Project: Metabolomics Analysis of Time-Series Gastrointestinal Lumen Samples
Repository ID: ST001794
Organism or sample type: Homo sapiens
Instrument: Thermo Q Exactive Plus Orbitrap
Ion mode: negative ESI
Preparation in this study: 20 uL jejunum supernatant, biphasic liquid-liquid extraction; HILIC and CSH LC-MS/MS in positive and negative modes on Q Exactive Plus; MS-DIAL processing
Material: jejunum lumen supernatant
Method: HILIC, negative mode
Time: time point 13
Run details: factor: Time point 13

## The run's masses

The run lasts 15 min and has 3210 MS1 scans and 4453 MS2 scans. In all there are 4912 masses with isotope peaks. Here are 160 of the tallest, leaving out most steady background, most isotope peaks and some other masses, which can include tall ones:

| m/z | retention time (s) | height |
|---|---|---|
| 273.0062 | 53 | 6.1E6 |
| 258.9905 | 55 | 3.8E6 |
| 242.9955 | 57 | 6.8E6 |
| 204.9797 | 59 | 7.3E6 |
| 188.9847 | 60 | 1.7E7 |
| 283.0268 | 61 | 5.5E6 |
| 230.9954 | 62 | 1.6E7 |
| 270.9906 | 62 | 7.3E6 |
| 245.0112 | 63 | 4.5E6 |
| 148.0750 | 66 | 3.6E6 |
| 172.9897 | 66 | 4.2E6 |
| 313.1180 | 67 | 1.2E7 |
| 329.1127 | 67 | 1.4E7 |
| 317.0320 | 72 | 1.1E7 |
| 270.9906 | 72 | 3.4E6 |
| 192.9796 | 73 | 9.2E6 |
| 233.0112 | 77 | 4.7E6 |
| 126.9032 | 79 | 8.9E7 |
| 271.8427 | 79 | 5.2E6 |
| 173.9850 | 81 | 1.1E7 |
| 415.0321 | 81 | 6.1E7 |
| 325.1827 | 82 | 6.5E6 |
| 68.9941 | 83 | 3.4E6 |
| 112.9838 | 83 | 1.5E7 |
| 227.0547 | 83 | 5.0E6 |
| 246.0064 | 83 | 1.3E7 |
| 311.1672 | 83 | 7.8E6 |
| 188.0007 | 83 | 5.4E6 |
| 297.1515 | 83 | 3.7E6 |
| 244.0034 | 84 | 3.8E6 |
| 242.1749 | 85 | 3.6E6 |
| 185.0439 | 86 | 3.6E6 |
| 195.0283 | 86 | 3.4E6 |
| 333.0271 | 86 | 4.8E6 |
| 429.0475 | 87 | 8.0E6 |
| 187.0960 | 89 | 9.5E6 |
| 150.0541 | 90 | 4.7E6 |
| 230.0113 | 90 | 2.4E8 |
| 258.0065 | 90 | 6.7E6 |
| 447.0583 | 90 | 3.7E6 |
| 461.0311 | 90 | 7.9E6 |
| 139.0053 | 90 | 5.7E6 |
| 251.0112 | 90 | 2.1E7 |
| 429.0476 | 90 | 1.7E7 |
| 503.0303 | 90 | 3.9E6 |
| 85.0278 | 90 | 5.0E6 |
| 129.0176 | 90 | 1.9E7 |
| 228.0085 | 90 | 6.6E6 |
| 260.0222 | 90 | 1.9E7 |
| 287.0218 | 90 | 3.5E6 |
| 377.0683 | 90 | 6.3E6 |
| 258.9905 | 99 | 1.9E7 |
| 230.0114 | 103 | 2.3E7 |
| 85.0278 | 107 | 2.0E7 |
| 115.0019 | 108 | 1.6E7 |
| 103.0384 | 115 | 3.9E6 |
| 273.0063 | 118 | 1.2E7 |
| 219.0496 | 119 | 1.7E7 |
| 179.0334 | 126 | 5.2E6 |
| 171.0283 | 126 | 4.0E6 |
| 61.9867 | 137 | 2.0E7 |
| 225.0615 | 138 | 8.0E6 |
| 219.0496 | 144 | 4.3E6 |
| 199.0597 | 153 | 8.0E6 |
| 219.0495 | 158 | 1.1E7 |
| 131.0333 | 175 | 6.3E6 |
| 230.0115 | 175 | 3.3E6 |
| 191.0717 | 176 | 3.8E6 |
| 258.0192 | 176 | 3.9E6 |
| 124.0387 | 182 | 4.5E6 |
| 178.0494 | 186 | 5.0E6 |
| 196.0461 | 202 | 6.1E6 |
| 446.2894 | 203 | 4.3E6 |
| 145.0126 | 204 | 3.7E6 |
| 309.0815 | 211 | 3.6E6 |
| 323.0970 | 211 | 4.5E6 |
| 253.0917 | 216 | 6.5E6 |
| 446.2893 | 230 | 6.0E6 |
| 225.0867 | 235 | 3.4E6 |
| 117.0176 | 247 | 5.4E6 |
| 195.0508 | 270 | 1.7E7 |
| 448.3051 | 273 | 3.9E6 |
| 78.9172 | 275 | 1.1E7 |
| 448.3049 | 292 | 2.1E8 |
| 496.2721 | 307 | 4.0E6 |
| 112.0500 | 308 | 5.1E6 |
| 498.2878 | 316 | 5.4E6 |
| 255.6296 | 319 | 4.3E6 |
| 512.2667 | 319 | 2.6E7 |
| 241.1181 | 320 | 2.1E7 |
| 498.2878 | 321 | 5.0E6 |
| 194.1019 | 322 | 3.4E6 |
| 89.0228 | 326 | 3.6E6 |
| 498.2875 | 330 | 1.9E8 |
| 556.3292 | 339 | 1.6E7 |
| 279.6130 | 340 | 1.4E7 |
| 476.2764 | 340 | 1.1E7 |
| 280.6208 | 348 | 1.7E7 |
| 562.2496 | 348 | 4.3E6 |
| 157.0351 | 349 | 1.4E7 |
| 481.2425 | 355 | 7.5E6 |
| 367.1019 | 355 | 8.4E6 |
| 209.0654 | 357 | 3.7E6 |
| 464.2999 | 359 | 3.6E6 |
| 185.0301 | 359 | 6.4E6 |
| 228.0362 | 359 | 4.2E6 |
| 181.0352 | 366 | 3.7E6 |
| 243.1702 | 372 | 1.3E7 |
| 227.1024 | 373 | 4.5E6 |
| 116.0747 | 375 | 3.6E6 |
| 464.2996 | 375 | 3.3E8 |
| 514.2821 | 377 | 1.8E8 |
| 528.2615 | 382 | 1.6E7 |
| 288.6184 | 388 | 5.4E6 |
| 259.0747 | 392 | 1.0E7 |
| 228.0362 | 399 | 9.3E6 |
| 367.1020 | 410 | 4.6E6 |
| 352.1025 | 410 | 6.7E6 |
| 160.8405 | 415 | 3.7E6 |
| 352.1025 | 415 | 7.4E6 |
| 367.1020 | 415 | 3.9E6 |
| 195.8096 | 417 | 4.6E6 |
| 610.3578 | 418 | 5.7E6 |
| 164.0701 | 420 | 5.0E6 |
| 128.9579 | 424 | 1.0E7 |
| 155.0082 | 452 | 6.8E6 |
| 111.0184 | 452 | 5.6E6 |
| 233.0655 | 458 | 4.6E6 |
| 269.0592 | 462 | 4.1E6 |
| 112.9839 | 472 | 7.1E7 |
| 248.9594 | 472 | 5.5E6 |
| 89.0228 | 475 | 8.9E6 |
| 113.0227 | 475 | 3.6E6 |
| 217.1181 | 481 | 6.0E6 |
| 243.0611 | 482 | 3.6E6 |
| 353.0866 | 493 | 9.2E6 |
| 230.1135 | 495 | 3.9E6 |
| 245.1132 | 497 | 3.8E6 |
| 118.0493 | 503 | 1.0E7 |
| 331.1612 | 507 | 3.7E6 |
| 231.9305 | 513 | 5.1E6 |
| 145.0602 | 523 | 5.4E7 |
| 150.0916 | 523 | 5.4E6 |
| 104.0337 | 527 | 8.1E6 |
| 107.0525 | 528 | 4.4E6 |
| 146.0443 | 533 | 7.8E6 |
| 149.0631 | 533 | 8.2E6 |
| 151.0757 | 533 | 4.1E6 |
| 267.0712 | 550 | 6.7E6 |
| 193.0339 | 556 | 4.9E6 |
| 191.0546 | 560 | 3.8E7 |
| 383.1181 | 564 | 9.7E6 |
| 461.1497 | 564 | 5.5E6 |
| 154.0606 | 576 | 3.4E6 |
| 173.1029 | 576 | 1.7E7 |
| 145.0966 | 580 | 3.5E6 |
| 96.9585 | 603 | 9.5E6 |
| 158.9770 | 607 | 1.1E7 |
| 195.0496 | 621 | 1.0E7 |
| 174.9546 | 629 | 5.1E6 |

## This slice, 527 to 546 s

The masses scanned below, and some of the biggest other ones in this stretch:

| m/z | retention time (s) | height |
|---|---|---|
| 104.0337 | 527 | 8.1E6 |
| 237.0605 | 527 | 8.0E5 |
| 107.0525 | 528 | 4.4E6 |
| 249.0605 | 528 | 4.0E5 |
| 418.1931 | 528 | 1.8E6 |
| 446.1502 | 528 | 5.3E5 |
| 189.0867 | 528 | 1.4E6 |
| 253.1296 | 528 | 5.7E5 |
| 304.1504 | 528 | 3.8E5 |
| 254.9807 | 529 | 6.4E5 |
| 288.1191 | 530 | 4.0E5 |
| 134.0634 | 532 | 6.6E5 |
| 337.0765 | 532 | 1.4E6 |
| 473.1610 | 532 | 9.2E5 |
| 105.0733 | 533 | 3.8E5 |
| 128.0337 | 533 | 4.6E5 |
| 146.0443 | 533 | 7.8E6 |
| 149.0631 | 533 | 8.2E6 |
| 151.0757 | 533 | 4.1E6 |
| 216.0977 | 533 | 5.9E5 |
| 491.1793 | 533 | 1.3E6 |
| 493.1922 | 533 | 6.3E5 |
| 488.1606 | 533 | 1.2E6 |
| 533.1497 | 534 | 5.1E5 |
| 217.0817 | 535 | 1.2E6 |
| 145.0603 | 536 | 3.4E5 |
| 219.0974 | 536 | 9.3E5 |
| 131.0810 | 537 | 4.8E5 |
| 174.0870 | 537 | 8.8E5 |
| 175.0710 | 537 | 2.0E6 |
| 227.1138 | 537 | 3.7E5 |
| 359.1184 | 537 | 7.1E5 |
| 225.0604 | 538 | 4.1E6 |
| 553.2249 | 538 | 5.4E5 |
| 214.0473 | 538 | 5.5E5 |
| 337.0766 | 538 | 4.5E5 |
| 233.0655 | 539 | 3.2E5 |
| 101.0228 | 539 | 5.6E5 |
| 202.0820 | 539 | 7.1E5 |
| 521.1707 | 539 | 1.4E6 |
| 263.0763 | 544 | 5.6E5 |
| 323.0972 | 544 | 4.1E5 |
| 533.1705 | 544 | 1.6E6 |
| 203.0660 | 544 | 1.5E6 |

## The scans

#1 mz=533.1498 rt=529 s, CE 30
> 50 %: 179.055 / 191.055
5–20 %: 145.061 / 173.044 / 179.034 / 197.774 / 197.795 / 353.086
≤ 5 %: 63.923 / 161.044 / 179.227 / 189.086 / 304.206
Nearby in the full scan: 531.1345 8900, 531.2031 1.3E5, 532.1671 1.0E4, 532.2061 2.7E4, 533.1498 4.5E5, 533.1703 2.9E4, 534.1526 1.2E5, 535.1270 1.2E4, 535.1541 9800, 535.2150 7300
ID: Likely formula C22H30O15 ([M-H]-, ion C22H29O15-). Estimated probability 0.89.
Assigned peaks:
353.086: C16H17O9-
191.055: C7H11O6-
179.055: C6H11O6-
179.034: C9H7O4-
173.044: C7H9O5-
161.044: C6H9O5-

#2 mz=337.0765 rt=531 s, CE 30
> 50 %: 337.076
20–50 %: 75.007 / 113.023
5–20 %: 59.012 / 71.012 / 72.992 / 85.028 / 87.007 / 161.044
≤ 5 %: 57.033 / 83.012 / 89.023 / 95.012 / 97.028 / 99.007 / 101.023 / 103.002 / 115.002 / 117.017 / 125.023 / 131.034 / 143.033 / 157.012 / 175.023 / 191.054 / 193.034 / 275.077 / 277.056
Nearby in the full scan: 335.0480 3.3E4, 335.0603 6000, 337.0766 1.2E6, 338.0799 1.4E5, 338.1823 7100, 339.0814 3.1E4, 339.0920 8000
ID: Likely formula C12H18O11 ([M-H]-, ion C12H17O11-). Estimated probability 0.96. Class: Organooxygen compounds.
Assigned peaks:
337.076: C12H17O11- precursor
277.056: C10H13O9-
193.034: C6H9O7-
191.054: C7H11O6-
175.023: C6H7O6-
161.044: C6H9O5-
143.033: C6H7O4-
131.034: C5H7O4-
125.023: C6H5O3-
117.017: C4H5O4-
115.002: C4H3O4-
113.023: C5H5O3-
101.023: C4H5O3-
99.007: C4H3O3-
97.028: C5H5O2-
89.023: C3H5O3-
87.007: C3H3O3-
85.028: C4H5O2-
83.012: C4H3O2-
75.007: C2H3O3-
72.992: C2HO3-
71.012: C3H3O2-
59.012: C2H3O2-

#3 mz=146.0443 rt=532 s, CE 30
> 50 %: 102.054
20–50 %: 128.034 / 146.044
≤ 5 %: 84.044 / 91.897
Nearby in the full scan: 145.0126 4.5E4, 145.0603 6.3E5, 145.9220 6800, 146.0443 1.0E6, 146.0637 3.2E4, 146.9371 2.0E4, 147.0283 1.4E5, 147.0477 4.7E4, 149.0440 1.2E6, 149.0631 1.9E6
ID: glutamic acid, NC(CCC(=O)O)C(=O)O; C5H9NO4, [M-H]-. No standard was run. Estimated probability 0.96. Class: Carboxylic acids and derivatives.
Ranked candidates for C5H9NO4 [M-H]-:
glutamic acid, NC(CCC(=O)O)C(=O)O 0.96
not listed 0.04
Assigned peaks:
146.044: C5H8NO4- precursor
128.034: C5H6NO3-
102.054: C4H8NO2-

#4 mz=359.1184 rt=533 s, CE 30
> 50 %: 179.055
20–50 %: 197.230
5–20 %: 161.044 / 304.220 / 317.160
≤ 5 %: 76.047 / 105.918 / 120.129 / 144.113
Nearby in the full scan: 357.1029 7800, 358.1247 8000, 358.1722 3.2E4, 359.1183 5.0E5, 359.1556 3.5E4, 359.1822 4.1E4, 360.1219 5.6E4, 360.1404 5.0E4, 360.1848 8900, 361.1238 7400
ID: The ion is C12H23O12-. This ion alone may not settle the call. Estimated probability 0.94.
Assigned peaks:
179.055: C6H11O6-
161.044: C6H9O5-

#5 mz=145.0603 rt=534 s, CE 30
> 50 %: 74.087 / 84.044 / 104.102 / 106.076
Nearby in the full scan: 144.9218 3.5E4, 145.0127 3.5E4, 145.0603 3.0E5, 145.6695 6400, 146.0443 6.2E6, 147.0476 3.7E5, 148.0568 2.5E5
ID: Best ion formula, uncertain: C5H9N2O3-. May be an in-source fragment. Some main peaks are unassigned, so the spectrum may be mixed.

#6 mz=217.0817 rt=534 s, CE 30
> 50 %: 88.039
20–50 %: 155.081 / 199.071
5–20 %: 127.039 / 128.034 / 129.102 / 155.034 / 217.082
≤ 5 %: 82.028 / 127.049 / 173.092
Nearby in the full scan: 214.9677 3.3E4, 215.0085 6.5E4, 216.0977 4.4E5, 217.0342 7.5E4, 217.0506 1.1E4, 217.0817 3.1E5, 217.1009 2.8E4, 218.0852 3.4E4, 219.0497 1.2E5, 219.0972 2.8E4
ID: [M-H]- of C8H14N2O5; probably Alanine glutamate, CC(N)C(=O)NC(CCC(=O)O)C(=O)O or a near isomer. Estimated probability 0.74. Class: Carboxylic acids and derivatives.
Assigned peaks:
217.082: C8H13N2O5- precursor
199.071: C8H11N2O4-
173.092: C7H13N2O3-
155.081: C7H11N2O2-
155.034: C7H7O4-
129.102: C6H13N2O-
128.034: C5H6NO3-
127.039: C6H7O3-
88.039: C3H6NO2-

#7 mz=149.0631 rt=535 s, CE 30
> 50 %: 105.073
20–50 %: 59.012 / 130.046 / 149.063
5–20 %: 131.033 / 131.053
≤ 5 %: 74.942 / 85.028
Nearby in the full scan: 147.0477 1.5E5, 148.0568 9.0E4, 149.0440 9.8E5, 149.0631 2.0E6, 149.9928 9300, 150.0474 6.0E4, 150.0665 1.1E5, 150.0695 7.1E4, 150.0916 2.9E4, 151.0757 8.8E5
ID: Best ion formula, uncertain: C6H13O2S-. This scan alone may not settle the call. Estimated probability 0.75.
Assigned peaks:
149.063: C6H13O2S- precursor
131.053: C6H11OS-
105.073: C5H13S-
59.012: C2H3O2-

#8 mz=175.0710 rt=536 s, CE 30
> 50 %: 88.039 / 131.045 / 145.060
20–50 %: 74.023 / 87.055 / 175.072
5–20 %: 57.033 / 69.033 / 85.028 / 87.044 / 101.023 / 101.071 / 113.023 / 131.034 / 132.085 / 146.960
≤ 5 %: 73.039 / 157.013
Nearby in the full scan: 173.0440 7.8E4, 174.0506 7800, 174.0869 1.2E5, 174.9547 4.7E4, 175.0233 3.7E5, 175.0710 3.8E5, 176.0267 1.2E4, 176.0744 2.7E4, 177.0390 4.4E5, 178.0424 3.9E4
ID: Likely formula C6H12N2O4 ([M-H]-, ion C6H11N2O4-). Estimated probability 0.96. Class: Carboxylic acids and derivatives.
Ranked candidates for C6H12N2O4 [M-H]-:
H-Thr-Gly-OH, CC(O)C(N)C(=O)NCC(=O)O 0.43
H-ser-ala-oh, CC(NC(=O)C(N)CO)C(=O)O 0.07
Glycyl-dl-threonine, CC(O)C(NC(=O)CN)C(=O)O 0.06
not listed 0.44
Assigned peaks:
175.072: C6H11N2O4- precursor
145.060: C5H9N2O3-
131.045: C4H7N2O3-
131.034: C5H7O4-
113.023: C5H5O3-
101.071: C4H9N2O-
101.023: C4H5O3-
88.039: C3H6NO2-
87.055: C3H7N2O-
87.044: C4H7O2-
85.028: C4H5O2-
74.023: C2H4NO2-
69.033: C4H5O-
57.033: C3H5O-

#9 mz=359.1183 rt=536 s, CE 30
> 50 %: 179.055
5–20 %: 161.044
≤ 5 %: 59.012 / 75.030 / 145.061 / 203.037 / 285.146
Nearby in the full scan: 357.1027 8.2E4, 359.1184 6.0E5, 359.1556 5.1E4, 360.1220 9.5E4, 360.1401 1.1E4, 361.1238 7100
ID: The ion is C12H23O12-. Estimated probability 0.99. Class: Organooxygen compounds.
Assigned peaks:
179.055: C6H11O6-
161.044: C6H9O5-

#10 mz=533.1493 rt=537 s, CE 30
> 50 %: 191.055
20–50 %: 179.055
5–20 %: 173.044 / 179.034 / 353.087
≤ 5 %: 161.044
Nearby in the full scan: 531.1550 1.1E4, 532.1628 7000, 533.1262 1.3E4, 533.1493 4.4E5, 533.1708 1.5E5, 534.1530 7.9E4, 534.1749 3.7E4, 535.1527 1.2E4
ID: Likely formula C22H30O15 ([M-H]-, ion C22H29O15-). Estimated probability 0.90.
Assigned peaks:
353.087: C16H17O9-
191.055: C7H11O6-
179.055: C6H11O6-
179.034: C9H7O4-
173.044: C7H9O5-
161.044: C6H9O5-

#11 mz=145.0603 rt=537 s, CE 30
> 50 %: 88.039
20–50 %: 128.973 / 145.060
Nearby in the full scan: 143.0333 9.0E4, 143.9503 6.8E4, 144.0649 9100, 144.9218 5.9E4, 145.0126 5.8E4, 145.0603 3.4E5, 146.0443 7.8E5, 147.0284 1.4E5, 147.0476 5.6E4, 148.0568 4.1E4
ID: Likely formula C5H10N2O3 ([M-H]-, ion C5H9N2O3-). This scan alone may not settle the call. Estimated probability 0.72.
Ranked candidates for C5H10N2O3 [M-H]-:
Glutamine, NC(=O)CCC(N)C(=O)O 0.26
not listed 0.74
Assigned peaks:
145.060: C5H9N2O3- precursor
88.039: C3H6NO2-

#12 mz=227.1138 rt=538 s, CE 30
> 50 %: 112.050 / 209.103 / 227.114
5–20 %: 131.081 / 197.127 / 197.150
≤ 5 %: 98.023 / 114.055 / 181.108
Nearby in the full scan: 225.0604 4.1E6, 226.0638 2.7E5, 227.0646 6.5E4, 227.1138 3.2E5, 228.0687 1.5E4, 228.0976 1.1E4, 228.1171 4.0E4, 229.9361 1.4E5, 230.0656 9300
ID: Best ion formula, uncertain: C9H15N4O3-. This ion alone may not settle the call. Estimated probability 0.86.
Assigned peaks:
227.114: C9H15N4O3- precursor
209.103: C9H13N4O2-
181.108: C8H13N4O-
131.081: C5H11N2O2-
112.050: C4H6N3O-

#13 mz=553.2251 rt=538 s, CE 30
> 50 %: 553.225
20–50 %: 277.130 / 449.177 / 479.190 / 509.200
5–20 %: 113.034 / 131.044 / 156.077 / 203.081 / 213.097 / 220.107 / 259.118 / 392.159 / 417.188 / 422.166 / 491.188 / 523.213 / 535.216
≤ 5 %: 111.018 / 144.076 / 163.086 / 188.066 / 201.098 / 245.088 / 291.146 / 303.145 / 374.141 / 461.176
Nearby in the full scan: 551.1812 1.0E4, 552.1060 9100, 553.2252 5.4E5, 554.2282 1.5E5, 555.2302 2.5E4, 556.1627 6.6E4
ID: The ion is C23H33N6O10-. Estimated probability 0.91. Class: Polypeptides.
Assigned peaks:
553.225: C23H33N6O10- precursor
523.213: C22H31N6O9-
491.188: C21H27N6O8-
461.176: C20H25N6O7-
449.177: C19H25N6O7-
392.159: C22H22N3O4-
259.118: C13H15N4O2-
245.088: C8H13N4O5-
220.107: C11H14N3O2-
203.081: C11H11N2O2-
201.098: C7H13N4O3-
188.066: C6H10N3O4-
163.086: C9H11N2O-
156.077: C6H10N3O2-
144.076: C5H10N3O2-
131.044: C4H7N2O3-
113.034: C4H5N2O2-
111.018: C4H3N2O2-

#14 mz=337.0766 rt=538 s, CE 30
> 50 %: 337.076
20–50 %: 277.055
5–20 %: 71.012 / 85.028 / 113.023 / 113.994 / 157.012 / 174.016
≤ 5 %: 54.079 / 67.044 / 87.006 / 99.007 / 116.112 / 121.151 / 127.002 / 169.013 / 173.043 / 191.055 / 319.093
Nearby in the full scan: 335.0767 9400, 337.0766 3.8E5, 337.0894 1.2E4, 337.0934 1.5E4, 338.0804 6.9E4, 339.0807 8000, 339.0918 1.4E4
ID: Tentative: ascorbyl glucoside (C12H18O11, [M-H]-), O=C1OC(C(O)CO)C(O)=C1OC1OC(CO)C(O)C(O)C1O, or a close isomer. (Fatty Acyls).
Assigned peaks:
337.076: C12H17O11- precursor
277.055: C10H13O9-
157.012: C6H5O5-
113.023: C5H5O3-
99.007: C4H3O3-
71.012: C3H3O2-

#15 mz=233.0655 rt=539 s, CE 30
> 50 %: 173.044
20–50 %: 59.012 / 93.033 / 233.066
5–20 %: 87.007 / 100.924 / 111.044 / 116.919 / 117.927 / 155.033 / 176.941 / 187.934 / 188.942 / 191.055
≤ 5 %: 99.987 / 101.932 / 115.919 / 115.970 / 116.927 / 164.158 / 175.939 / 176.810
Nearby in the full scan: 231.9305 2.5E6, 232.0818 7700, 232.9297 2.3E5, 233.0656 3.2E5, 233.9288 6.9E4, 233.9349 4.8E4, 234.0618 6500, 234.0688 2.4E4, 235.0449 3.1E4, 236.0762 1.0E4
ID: The ion is C9H13O7-. Estimated probability 1.00. Class: Organooxygen compounds.
Assigned peaks:
233.066: C9H13O7- precursor
191.055: C7H11O6-
173.044: C7H9O5-
155.033: C7H7O4-
111.044: C6H7O2-
93.033: C6H5O-
87.007: C3H3O3-
59.012: C2H3O2-

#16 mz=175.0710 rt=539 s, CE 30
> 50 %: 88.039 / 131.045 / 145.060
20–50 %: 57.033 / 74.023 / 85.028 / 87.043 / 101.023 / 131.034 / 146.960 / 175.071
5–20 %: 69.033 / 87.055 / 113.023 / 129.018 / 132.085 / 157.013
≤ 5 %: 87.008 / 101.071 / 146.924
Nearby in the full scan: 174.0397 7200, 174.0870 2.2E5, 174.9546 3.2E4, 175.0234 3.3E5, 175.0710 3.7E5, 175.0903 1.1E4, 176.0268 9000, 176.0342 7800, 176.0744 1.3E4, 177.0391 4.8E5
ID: Likely formula C6H12N2O4 ([M-H]-, ion C6H11N2O4-). Estimated probability 0.89. Class: Carboxylic acids and derivatives. The spectrum may be mixed.
Assigned peaks:
175.071: C6H11N2O4- precursor
145.060: C5H9N2O3-
131.045: C4H7N2O3-
131.034: C5H7O4-
129.018: C5H5O4-
113.023: C5H5O3-
101.071: C4H9N2O-
101.023: C4H5O3-
88.039: C3H6NO2-
87.055: C3H7N2O-
87.043: C4H7O2-
85.028: C4H5O2-
74.023: C2H4NO2-
69.033: C4H5O-
57.033: C3H5O-

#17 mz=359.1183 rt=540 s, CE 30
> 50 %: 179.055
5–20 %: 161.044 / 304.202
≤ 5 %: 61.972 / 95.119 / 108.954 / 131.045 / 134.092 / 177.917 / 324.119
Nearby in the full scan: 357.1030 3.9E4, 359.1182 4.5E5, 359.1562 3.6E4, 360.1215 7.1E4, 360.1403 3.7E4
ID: The ion is C12H23O12-. This ion alone may not settle the call. Estimated probability 0.98.
Assigned peaks:
179.055: C6H11O6-
161.044: C6H9O5-

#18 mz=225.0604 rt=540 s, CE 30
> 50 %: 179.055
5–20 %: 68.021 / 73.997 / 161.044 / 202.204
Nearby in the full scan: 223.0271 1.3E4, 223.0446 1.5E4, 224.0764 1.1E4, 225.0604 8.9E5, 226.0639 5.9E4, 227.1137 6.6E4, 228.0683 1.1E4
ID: The ion is C7H13O8-. Estimated probability 0.99.
Assigned peaks:
179.055: C6H11O6-
161.044: C6H9O5-

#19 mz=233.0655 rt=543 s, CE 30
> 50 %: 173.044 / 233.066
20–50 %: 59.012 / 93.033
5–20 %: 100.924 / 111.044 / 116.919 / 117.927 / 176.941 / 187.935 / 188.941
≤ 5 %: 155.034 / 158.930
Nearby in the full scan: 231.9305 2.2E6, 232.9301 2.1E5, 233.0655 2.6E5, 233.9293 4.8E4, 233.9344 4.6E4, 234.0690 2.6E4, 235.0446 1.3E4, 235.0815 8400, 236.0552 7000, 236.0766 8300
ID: The ion is C9H13O7-. Estimated probability 1.00. Class: Organooxygen compounds.
Assigned peaks:
233.066: C9H13O7- precursor
173.044: C7H9O5-
155.034: C7H7O4-
111.044: C6H7O2-
93.033: C6H5O-
59.012: C2H3O2-

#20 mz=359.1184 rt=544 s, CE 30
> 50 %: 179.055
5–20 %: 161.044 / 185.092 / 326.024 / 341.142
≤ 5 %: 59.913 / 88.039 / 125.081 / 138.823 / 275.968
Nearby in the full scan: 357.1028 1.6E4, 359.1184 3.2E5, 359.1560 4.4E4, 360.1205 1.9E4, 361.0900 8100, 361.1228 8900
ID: Best ion formula, uncertain: C12H23O12-. Estimated probability 0.59.
Assigned peaks:
179.055: C6H11O6-
161.044: C6H9O5-

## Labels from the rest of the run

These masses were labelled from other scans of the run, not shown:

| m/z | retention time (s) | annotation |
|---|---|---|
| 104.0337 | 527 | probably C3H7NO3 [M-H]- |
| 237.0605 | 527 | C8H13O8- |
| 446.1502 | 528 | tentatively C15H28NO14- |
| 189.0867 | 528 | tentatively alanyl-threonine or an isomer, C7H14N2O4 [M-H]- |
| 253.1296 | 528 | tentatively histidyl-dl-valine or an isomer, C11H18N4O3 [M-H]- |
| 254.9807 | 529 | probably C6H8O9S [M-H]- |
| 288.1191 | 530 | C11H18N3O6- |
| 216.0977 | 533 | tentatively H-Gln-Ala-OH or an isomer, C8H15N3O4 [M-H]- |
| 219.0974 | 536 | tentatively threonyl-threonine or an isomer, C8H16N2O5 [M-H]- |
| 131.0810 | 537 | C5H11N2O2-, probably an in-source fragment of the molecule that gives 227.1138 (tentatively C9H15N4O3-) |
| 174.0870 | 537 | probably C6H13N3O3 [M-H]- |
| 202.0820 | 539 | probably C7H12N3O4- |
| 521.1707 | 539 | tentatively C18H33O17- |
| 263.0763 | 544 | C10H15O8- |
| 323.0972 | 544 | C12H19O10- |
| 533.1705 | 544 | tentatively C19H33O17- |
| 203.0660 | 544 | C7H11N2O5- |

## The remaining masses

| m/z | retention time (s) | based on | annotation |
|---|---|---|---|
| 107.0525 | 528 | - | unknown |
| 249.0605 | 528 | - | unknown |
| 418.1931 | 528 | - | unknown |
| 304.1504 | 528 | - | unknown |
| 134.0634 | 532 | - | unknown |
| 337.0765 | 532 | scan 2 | probably C12H18O11 [M-H]- |
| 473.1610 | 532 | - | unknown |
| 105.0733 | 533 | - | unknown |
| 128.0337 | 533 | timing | probably [M-H-H2O]- of the molecule that gives 146.0443 (glutamic acid) |
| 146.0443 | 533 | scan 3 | glutamic acid, C5H9NO4 [M-H]- |
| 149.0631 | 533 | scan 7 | tentatively C6H13O2S- |
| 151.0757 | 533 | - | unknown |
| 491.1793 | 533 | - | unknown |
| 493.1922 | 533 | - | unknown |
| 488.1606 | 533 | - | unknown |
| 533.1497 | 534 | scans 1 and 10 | probably C22H30O15 [M-H]- |
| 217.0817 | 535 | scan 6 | likely Alanine glutamate or an isomer, C8H14N2O5 [M-H]- |
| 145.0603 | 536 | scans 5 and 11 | probably C5H10N2O3 [M-H]- |
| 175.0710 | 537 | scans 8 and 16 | probably C6H12N2O4 [M-H]- |
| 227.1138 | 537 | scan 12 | tentatively C9H15N4O3- |
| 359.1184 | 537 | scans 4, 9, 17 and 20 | probably C12H23O12- |
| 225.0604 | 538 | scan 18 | C7H13O8- |
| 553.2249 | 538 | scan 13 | C23H33N6O10- |
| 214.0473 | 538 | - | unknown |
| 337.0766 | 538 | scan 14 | tentatively ascorbyl glucoside or an isomer, C12H18O11 [M-H]- |
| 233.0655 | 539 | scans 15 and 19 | C9H13O7- |
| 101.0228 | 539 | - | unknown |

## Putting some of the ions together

- At 533 s, 2 masses probably come from one molecule, glutamic acid (C5H9NO4): 146.0443 [M-H]- and 128.0337 [M-H-H2O]-.